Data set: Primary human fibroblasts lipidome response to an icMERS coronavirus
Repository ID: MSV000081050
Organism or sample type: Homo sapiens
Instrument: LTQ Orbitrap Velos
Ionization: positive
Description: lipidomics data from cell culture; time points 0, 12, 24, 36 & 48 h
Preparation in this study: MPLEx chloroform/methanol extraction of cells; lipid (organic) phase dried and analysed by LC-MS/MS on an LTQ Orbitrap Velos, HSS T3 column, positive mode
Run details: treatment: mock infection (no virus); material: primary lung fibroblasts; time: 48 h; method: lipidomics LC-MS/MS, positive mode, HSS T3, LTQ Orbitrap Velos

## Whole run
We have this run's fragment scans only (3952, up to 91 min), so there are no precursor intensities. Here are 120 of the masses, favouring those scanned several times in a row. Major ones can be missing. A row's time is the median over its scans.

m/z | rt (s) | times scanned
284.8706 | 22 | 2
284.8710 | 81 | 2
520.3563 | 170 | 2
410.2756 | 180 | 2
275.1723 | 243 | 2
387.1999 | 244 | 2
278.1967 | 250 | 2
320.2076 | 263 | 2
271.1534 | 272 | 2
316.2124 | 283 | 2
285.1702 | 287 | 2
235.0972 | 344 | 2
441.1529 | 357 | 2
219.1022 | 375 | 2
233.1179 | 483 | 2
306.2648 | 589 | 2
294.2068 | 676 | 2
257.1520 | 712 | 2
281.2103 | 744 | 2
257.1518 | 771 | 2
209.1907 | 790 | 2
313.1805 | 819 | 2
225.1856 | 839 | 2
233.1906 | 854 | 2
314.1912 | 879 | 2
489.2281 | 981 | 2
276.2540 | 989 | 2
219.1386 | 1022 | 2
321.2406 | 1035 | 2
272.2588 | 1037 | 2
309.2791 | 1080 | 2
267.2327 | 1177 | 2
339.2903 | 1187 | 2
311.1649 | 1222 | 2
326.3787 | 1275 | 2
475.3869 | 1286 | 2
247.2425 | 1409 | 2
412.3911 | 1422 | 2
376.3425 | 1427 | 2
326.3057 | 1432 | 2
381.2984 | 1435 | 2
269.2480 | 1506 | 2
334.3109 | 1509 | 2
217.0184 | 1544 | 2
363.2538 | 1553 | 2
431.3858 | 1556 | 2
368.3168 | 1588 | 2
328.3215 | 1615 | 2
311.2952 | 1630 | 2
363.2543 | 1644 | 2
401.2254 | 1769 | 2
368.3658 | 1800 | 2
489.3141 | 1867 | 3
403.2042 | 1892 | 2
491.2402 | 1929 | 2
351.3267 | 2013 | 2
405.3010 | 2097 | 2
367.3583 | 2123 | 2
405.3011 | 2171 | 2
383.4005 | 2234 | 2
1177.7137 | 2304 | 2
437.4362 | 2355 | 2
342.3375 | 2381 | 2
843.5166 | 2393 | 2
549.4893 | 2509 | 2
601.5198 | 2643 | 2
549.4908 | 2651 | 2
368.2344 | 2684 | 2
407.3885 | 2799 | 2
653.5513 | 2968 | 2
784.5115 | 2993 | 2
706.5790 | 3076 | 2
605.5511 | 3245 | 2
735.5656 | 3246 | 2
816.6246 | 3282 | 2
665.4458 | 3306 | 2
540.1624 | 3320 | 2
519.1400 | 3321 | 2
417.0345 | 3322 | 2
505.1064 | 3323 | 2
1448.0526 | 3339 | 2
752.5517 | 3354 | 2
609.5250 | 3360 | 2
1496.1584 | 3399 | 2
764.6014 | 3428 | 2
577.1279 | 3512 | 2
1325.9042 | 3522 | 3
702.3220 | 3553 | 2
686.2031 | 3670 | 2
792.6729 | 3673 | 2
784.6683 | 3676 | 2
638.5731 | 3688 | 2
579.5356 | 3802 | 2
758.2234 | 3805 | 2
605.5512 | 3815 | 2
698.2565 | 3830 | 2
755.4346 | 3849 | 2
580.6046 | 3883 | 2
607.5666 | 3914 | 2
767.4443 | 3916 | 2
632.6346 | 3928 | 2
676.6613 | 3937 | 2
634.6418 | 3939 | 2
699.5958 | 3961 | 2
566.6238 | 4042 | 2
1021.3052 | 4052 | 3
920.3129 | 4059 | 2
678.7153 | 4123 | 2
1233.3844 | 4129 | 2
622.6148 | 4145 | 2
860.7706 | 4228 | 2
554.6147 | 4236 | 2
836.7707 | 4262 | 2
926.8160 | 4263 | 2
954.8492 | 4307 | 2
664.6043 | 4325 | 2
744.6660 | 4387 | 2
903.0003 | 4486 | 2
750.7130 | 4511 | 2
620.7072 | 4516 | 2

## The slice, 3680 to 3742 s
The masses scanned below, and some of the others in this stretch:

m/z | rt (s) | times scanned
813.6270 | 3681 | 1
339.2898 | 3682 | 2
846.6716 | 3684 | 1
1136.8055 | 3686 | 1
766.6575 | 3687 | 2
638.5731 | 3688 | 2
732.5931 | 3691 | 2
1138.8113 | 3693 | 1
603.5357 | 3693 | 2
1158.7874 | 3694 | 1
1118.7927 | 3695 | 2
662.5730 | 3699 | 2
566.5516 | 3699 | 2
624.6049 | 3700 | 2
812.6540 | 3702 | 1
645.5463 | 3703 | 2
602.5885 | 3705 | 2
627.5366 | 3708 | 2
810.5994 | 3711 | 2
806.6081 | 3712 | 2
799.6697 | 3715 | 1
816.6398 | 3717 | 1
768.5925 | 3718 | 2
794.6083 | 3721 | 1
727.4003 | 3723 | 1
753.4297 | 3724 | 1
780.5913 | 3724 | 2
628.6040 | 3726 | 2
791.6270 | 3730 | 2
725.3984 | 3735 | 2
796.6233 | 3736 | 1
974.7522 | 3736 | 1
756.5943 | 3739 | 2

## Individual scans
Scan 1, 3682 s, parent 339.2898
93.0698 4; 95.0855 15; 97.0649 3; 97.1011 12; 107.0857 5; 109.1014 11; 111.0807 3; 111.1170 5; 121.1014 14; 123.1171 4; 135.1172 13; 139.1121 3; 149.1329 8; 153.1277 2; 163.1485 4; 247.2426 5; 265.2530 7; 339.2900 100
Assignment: Ion C21H39O3+, likely [M+H-H2O]+ of C21H40O4; structure open. (p = 0.84).
Peak assignments: 93.0698: C7H9+; 95.0855: C7H11+; 97.0649: C6H9O+; 97.1011: C7H13+; 107.0857: C8H11+; 109.1014: C8H13+; 111.0807: C7H11O+; 111.1170: C8H15+; 121.1014: C9H13+; 123.1171: C9H15+; 135.1172: C10H15+; 139.1121: C9H15O+; 149.1329: C11H17+; 153.1277: C10H17O+; 163.1485: C12H19+; 247.2426: C18H31+; 265.2530: C18H33O+; 339.2900: precursor

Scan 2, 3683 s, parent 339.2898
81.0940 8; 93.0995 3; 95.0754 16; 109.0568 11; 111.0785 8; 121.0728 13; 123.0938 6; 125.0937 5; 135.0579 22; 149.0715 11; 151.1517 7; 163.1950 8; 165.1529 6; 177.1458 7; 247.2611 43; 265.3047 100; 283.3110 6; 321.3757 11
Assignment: Ion formula C21H39O3+; adduct and structure open. This scan alone may not settle the call. Much of the strong signal is not assigned to this ion.

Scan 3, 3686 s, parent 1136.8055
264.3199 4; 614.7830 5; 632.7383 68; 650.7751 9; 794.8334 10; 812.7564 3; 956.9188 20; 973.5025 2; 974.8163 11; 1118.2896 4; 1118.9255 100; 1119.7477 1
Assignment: Best ion formula, uncertain: C60H114NO18+. Another ion of the same compound would help confirm this. Much of the strong signal is not assigned to this ion.

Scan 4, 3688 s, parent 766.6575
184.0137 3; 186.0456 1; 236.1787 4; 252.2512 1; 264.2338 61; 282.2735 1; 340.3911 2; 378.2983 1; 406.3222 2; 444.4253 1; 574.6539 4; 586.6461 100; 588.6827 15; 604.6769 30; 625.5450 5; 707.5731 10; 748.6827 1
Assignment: Ion formula C46H88NO7+; adduct and structure open. This scan alone may not settle the call.

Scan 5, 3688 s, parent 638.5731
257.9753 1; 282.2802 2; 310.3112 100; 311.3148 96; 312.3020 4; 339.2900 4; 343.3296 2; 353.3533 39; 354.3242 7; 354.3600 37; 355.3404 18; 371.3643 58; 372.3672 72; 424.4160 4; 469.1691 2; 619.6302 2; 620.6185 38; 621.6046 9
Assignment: Best ion formula, uncertain: C39H76NO5+.

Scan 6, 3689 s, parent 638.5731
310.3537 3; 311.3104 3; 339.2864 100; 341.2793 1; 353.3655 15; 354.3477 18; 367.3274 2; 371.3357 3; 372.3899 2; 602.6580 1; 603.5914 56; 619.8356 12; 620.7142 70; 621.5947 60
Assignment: Best ion formula, uncertain: C39H76NO5+. Much of the strong signal is not assigned to this ion.

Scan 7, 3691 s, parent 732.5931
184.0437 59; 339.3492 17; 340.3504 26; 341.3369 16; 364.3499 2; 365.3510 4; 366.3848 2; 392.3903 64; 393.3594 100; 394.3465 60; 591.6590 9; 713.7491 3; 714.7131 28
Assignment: Ion formula C41H83NO7P+; adduct and structure open. (p = 0.96). Class: Glycerophospholipids. This scan alone may not settle the call.
Peak assignments: 392.3903: C26H50NO+

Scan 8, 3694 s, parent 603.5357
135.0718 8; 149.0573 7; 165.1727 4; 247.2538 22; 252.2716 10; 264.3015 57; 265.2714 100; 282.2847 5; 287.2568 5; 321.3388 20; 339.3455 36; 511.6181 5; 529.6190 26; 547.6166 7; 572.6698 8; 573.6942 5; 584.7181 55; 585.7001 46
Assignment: Best ion formula, uncertain: C39H71O4+. Much of the strong signal is not assigned to this ion.

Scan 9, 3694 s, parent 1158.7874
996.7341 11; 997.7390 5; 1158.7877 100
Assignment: Tentatively CCCCCCCCCCCCCC=CC(O)C(COC1OC(CO)C(O)C(OC2OC(CO)C(O)C(O)C2O)C1OC1OC(CO)C(O)C(O)C1O)NC(=O)CCCCCCCCCCCCCCCCCCCCCCC or a related isomer (C60H113NO18, [M+Na]+). (p = 0.52). Class: Sphingolipids.
Ranked candidates for C60H113NO18 [M+Na]+: CCCCCCCCCCCCCC=CC(O)C(COC1OC(CO)C(O)C(OC2OC(CO)C(O)C(O)C2O)C1OC1OC(CO)C(O)C(O)C1O)NC(=O)CCCCCCCCCCCCCCCCCCCCCCC: 0.33; CCCCCCCCCCCCCC=CC(O)C(COC1OC(COC2OC(CO)C(OC3OC(CO)C(O)C(O)C3O)C(O)C2O)C(O)C(O)C1O)NC(=O)CCCCCCCCCCCCCCCCCCCCCCC: 0.09; CCCCCCCCCCCCCC=CC(O)C(COC1OC(CO)C(OC2OC(CO)C(OC3OC(CO)C(O)C(O)C3O)C(O)C2O)C(O)C1O)NC(=O)CCCCCCCCCCCCCCCCCCCCCCC: 0.07; iGb3Cer d18:1/24:0, CCCCCCCCCCCCCC=CC(O)C(COC1OC(CO)C(OC2OC(CO)C(O)C(OC3OC(CO)C(O)C(O)C3O)C2O)C(O)C1O)NC(=O)CCCCCCCCCCCCCCCCCCCCCCC: 0.05; something else: 0.46
Peak assignments: 996.7341: C54H103NNaO13+; 1158.7877: precursor

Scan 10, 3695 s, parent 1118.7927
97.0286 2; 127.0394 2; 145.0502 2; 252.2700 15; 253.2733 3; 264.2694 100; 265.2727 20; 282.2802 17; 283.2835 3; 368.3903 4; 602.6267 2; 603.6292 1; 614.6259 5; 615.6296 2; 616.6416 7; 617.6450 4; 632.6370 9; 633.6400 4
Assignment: Tentatively CCCCCCCCCCCCCC=CC(O)C(COC1OC(CO)C(OC2OC(CO)C(OC3OC(CO)C(O)C(O)C3O)C(O)C2O)C(O)C1O)NC(=O)CCCCCCCCCCCCCCCCCCCCCCC or a related isomer (C60H113NO18, [M+H-H2O]+). (p = 0.53). Class: Sphingolipids.
Ranked candidates for C60H113NO18 [M+H-H2O]+: CCCCCCCCCCCCCC=CC(O)C(COC1OC(CO)C(OC2OC(CO)C(OC3OC(CO)C(O)C(O)C3O)C(O)C2O)C(O)C1O)NC(=O)CCCCCCCCCCCCCCCCCCCCCCC: 0.25; CCCCCCCCCCCCCC=CC(O)C(COC1OC(CO)C(O)C(OC2OC(CO)C(O)C(O)C2O)C1OC1OC(CO)C(O)C(O)C1O)NC(=O)CCCCCCCCCCCCCCCCCCCCCCC: 0.07; CCCCCCCCCCCCCC=CC(O)C(COC1OC(COC2OC(CO)C(OC3OC(CO)C(O)C(O)C3O)C(O)C2O)C(O)C(O)C1O)NC(=O)CCCCCCCCCCCCCCCCCCCCCCC: 0.06; iGb3Cer d18:1/24:0, CCCCCCCCCCCCCC=CC(O)C(COC1OC(CO)C(OC2OC(CO)C(O)C(OC3OC(CO)C(O)C(O)C3O)C2O)C(O)C1O)NC(=O)CCCCCCCCCCCCCCCCCCCCCCC: 0.06; something else: 0.56
Peak assignments: 252.2700: C17H34N+; 264.2694: C18H34N+; 282.2802: C18H36NO+; 616.6416: C42H82NO+; 632.6370: C42H82NO2+

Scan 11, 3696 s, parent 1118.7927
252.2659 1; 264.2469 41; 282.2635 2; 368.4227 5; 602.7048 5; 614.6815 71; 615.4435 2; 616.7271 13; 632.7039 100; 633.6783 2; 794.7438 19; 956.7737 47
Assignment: Ion formula C60H112NO17+; adduct and structure open. This scan alone may not settle the call.

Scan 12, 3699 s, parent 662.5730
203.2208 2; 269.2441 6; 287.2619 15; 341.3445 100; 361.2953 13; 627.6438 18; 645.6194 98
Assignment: Ion formula C41H76NO5+; adduct and structure open. This scan alone may not settle the call.

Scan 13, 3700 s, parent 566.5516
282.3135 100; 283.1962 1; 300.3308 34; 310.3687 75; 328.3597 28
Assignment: Best ion formula, uncertain: C36H72NO3+.

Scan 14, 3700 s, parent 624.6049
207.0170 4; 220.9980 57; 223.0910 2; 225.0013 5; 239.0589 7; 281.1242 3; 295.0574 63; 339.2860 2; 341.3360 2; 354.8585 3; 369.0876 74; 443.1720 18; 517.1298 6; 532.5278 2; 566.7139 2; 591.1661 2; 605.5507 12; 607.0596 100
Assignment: Reads as siloxane background ion. This scan alone may not settle the call. (p = 0.93)

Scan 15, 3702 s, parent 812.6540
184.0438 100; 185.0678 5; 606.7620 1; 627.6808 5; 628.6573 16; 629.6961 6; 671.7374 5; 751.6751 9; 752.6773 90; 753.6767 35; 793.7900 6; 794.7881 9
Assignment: A weak lead: PC 39:1, C47H92NO8P, [M+H-H2O]+.

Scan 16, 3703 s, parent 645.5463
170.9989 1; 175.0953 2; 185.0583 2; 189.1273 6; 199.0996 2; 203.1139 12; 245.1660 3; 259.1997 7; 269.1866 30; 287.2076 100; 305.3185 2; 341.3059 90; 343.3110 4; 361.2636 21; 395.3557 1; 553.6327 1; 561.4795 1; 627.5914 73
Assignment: Best ion formula, uncertain: C41H73O5+. This scan alone may not settle the call. Much of the strong signal is not assigned to this ion.

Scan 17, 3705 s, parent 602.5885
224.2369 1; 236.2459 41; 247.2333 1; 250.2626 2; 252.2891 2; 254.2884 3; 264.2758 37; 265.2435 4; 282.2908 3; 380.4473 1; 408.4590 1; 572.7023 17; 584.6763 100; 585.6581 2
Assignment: Ion formula C40H76NO2+; adduct and structure open. This scan alone may not settle the call. Much of the strong signal is not assigned to this ion.

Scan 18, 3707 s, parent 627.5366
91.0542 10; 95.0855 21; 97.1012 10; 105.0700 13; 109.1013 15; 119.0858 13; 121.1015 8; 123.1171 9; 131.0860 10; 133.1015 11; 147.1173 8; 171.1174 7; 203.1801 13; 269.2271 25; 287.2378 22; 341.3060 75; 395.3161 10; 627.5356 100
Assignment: Best ion formula, uncertain: C41H71O4+. (p = 0.83). Class: Glycerolipids.
Peak assignments: 91.0542: C7H7+; 95.0855: C7H11+; 97.1012: C7H13+; 105.0700: C8H9+; 109.1013: C8H13+; 119.0858: C9H11+; 121.1015: C9H13+; 123.1171: C9H15+; 131.0860: C10H11+; 133.1015: C10H13+; 147.1173: C11H15+; 171.1174: C13H15+; 203.1801: C15H23+; 269.2271: C20H29+; 287.2378: C20H31O+; 341.3060: C21H41O3+; 395.3161: C24H43O4+; 627.5356: precursor

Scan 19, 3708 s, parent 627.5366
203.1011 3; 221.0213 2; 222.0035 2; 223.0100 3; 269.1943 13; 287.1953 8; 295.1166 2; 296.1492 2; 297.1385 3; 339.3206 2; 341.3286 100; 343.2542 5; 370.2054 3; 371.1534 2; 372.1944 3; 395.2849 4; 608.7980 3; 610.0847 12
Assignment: Best ion formula, uncertain: C41H71O4+. This scan alone may not settle the call. Much of the strong signal is not assigned to this ion.

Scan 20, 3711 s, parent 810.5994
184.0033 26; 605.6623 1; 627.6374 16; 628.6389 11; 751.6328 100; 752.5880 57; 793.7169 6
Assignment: Best ion formula, uncertain: C46H85NO8P+. This scan alone may not settle the call.

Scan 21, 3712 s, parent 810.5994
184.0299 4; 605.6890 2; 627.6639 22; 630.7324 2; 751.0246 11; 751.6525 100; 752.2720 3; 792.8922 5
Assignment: Best ion formula, uncertain: C46H85NO8P+. This scan alone may not settle the call. Much of the strong signal is not assigned to this ion.

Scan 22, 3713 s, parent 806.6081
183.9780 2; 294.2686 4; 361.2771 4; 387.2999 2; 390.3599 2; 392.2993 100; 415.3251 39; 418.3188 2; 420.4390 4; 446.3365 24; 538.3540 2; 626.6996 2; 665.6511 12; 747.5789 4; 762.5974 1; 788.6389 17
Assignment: Ion formula C47H85NO7P+; adduct and structure open. This scan alone may not settle the call.

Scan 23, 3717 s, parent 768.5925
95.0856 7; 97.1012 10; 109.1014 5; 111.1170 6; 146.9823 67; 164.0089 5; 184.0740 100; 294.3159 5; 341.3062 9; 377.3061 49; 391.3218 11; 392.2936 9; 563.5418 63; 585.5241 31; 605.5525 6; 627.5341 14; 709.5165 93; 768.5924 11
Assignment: A weak lead: PC 36:2, C44H84NO8P, [M+H-H2O]+. This scan alone may not settle the call. (p = 0.68).
Peak assignments: 95.0856: C7H11+; 97.1012: C7H13+; 109.1014: C8H13+; 111.1170: C8H15+; 184.0740: C5H15NO4P+; 294.3159: C20H40N+; 341.3062: C21H41O3+; 377.3061: C24H41O3+; 391.3218: C25H43O3+; 563.5418: C37H71O3+; 585.5241: C39H69O3+; 605.5525: C39H73O4+; 627.5341: C41H71O4+; 709.5165: C41H74O7P+; 768.5924: precursor

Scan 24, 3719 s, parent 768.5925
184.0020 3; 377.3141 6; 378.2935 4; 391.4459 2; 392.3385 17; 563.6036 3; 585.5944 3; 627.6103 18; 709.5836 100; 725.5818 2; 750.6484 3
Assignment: Best ion formula, uncertain: C44H83NO7P+.

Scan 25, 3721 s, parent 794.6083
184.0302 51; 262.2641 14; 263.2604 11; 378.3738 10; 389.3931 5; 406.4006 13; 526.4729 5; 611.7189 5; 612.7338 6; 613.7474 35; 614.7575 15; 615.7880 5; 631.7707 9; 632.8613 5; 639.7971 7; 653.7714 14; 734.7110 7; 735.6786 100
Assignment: Best ion formula, uncertain: C46H85NO7P+. Much of the strong signal is not assigned to this ion.

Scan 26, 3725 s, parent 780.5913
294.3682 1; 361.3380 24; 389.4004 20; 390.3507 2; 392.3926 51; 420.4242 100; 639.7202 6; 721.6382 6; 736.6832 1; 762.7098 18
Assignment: Best ion formula, uncertain: C45H83NO7P+.

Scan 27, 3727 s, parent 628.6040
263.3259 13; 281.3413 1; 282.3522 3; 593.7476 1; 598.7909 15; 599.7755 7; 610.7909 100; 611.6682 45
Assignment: Reads as inorganic or metal-containing ion. (p = 0.65)

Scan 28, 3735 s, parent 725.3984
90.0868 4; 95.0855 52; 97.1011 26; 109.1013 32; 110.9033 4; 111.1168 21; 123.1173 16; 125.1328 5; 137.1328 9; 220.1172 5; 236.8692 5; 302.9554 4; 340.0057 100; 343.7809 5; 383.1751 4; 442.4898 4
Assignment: By mass alone: 137.1328 C10H17+, 125.1328 C9H17+, 123.1173 C9H15+, 111.1168 C8H15+, 109.1013 C8H13+, 97.1011 C7H13+, 95.0855 C7H11+. No formula scored well. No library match.

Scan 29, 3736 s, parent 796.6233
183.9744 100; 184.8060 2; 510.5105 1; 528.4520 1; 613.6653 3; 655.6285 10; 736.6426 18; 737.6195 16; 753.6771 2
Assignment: Best ion formula, uncertain: C46H87NO7P+. Much of the strong signal is not assigned to this ion.

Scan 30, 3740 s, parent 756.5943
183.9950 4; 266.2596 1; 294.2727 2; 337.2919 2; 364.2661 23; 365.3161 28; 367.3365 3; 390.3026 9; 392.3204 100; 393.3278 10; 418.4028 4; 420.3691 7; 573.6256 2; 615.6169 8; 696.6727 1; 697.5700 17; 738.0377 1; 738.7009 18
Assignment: Ion formula C43H83NO7P+; adduct and structure open. (p = 0.98). Class: Glycerophospholipids. This scan alone may not settle the call.
Peak assignments: 390.3026: C24H40NO3+

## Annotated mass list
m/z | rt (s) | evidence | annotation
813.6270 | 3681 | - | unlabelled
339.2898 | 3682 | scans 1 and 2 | probably C21H40O4 [M+H-H2O]+
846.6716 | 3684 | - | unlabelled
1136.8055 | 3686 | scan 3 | tentatively C60H114NO18+ (the spectrum may be mixed)
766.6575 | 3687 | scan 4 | probably C46H88NO7+
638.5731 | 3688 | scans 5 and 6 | tentatively C39H76NO5+
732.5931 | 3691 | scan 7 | probably C41H83NO7P+
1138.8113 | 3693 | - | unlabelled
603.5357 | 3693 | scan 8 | tentatively C39H71O4+ (the spectrum may be mixed)
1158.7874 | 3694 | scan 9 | tentatively CCCCCCCCCCCCCC=CC(O)C(COC1OC(CO)C(O)C(OC2OC(CO)C(O)C(O)C2O)C1OC1OC(CO)C(O)C(O)C1O)NC(=O)CCCCCCCCCCCCCCCCCCCCCCC or an isomer, C60H113NO18 [M+Na]+
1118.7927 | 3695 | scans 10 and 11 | tentatively CCCCCCCCCCCCCC=CC(O)C(COC1OC(CO)C(OC2OC(CO)C(OC3OC(CO)C(O)C(O)C3O)C(O)C2O)C(O)C1O)NC(=O)CCCCCCCCCCCCCCCCCCCCCCC or an isomer, C60H113NO18 [M+H-H2O]+
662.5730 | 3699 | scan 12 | probably C41H76NO5+
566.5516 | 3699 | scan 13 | tentatively C36H72NO3+
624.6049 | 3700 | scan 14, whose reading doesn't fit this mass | unlabelled
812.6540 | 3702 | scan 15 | tentatively PC 39:1, C47H92NO8P [M+H-H2O]+
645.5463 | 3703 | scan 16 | tentatively C41H73O5+ (the spectrum may be mixed)
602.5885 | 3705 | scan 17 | probably C40H76NO2+ (the spectrum may be mixed)
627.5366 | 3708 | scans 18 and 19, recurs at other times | tentatively C41H71O4+ (perhaps background, or a peak's tail)
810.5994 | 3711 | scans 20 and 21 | tentatively C46H85NO8P+
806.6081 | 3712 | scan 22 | probably C47H85NO7P+
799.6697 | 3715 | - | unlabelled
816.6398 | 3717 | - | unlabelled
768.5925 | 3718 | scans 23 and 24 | tentatively PC 36:2, C44H84NO8P [M+H-H2O]+
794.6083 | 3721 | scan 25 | tentatively C46H85NO7P+ (the spectrum may be mixed)
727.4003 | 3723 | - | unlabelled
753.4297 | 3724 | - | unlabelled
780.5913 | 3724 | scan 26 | tentatively C45H83NO7P+
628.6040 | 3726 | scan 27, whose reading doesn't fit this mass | unlabelled
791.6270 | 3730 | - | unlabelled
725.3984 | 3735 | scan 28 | unlabelled
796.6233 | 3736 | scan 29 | tentatively C46H87NO7P+ (the spectrum may be mixed)
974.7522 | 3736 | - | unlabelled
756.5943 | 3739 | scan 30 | probably C43H83NO7P+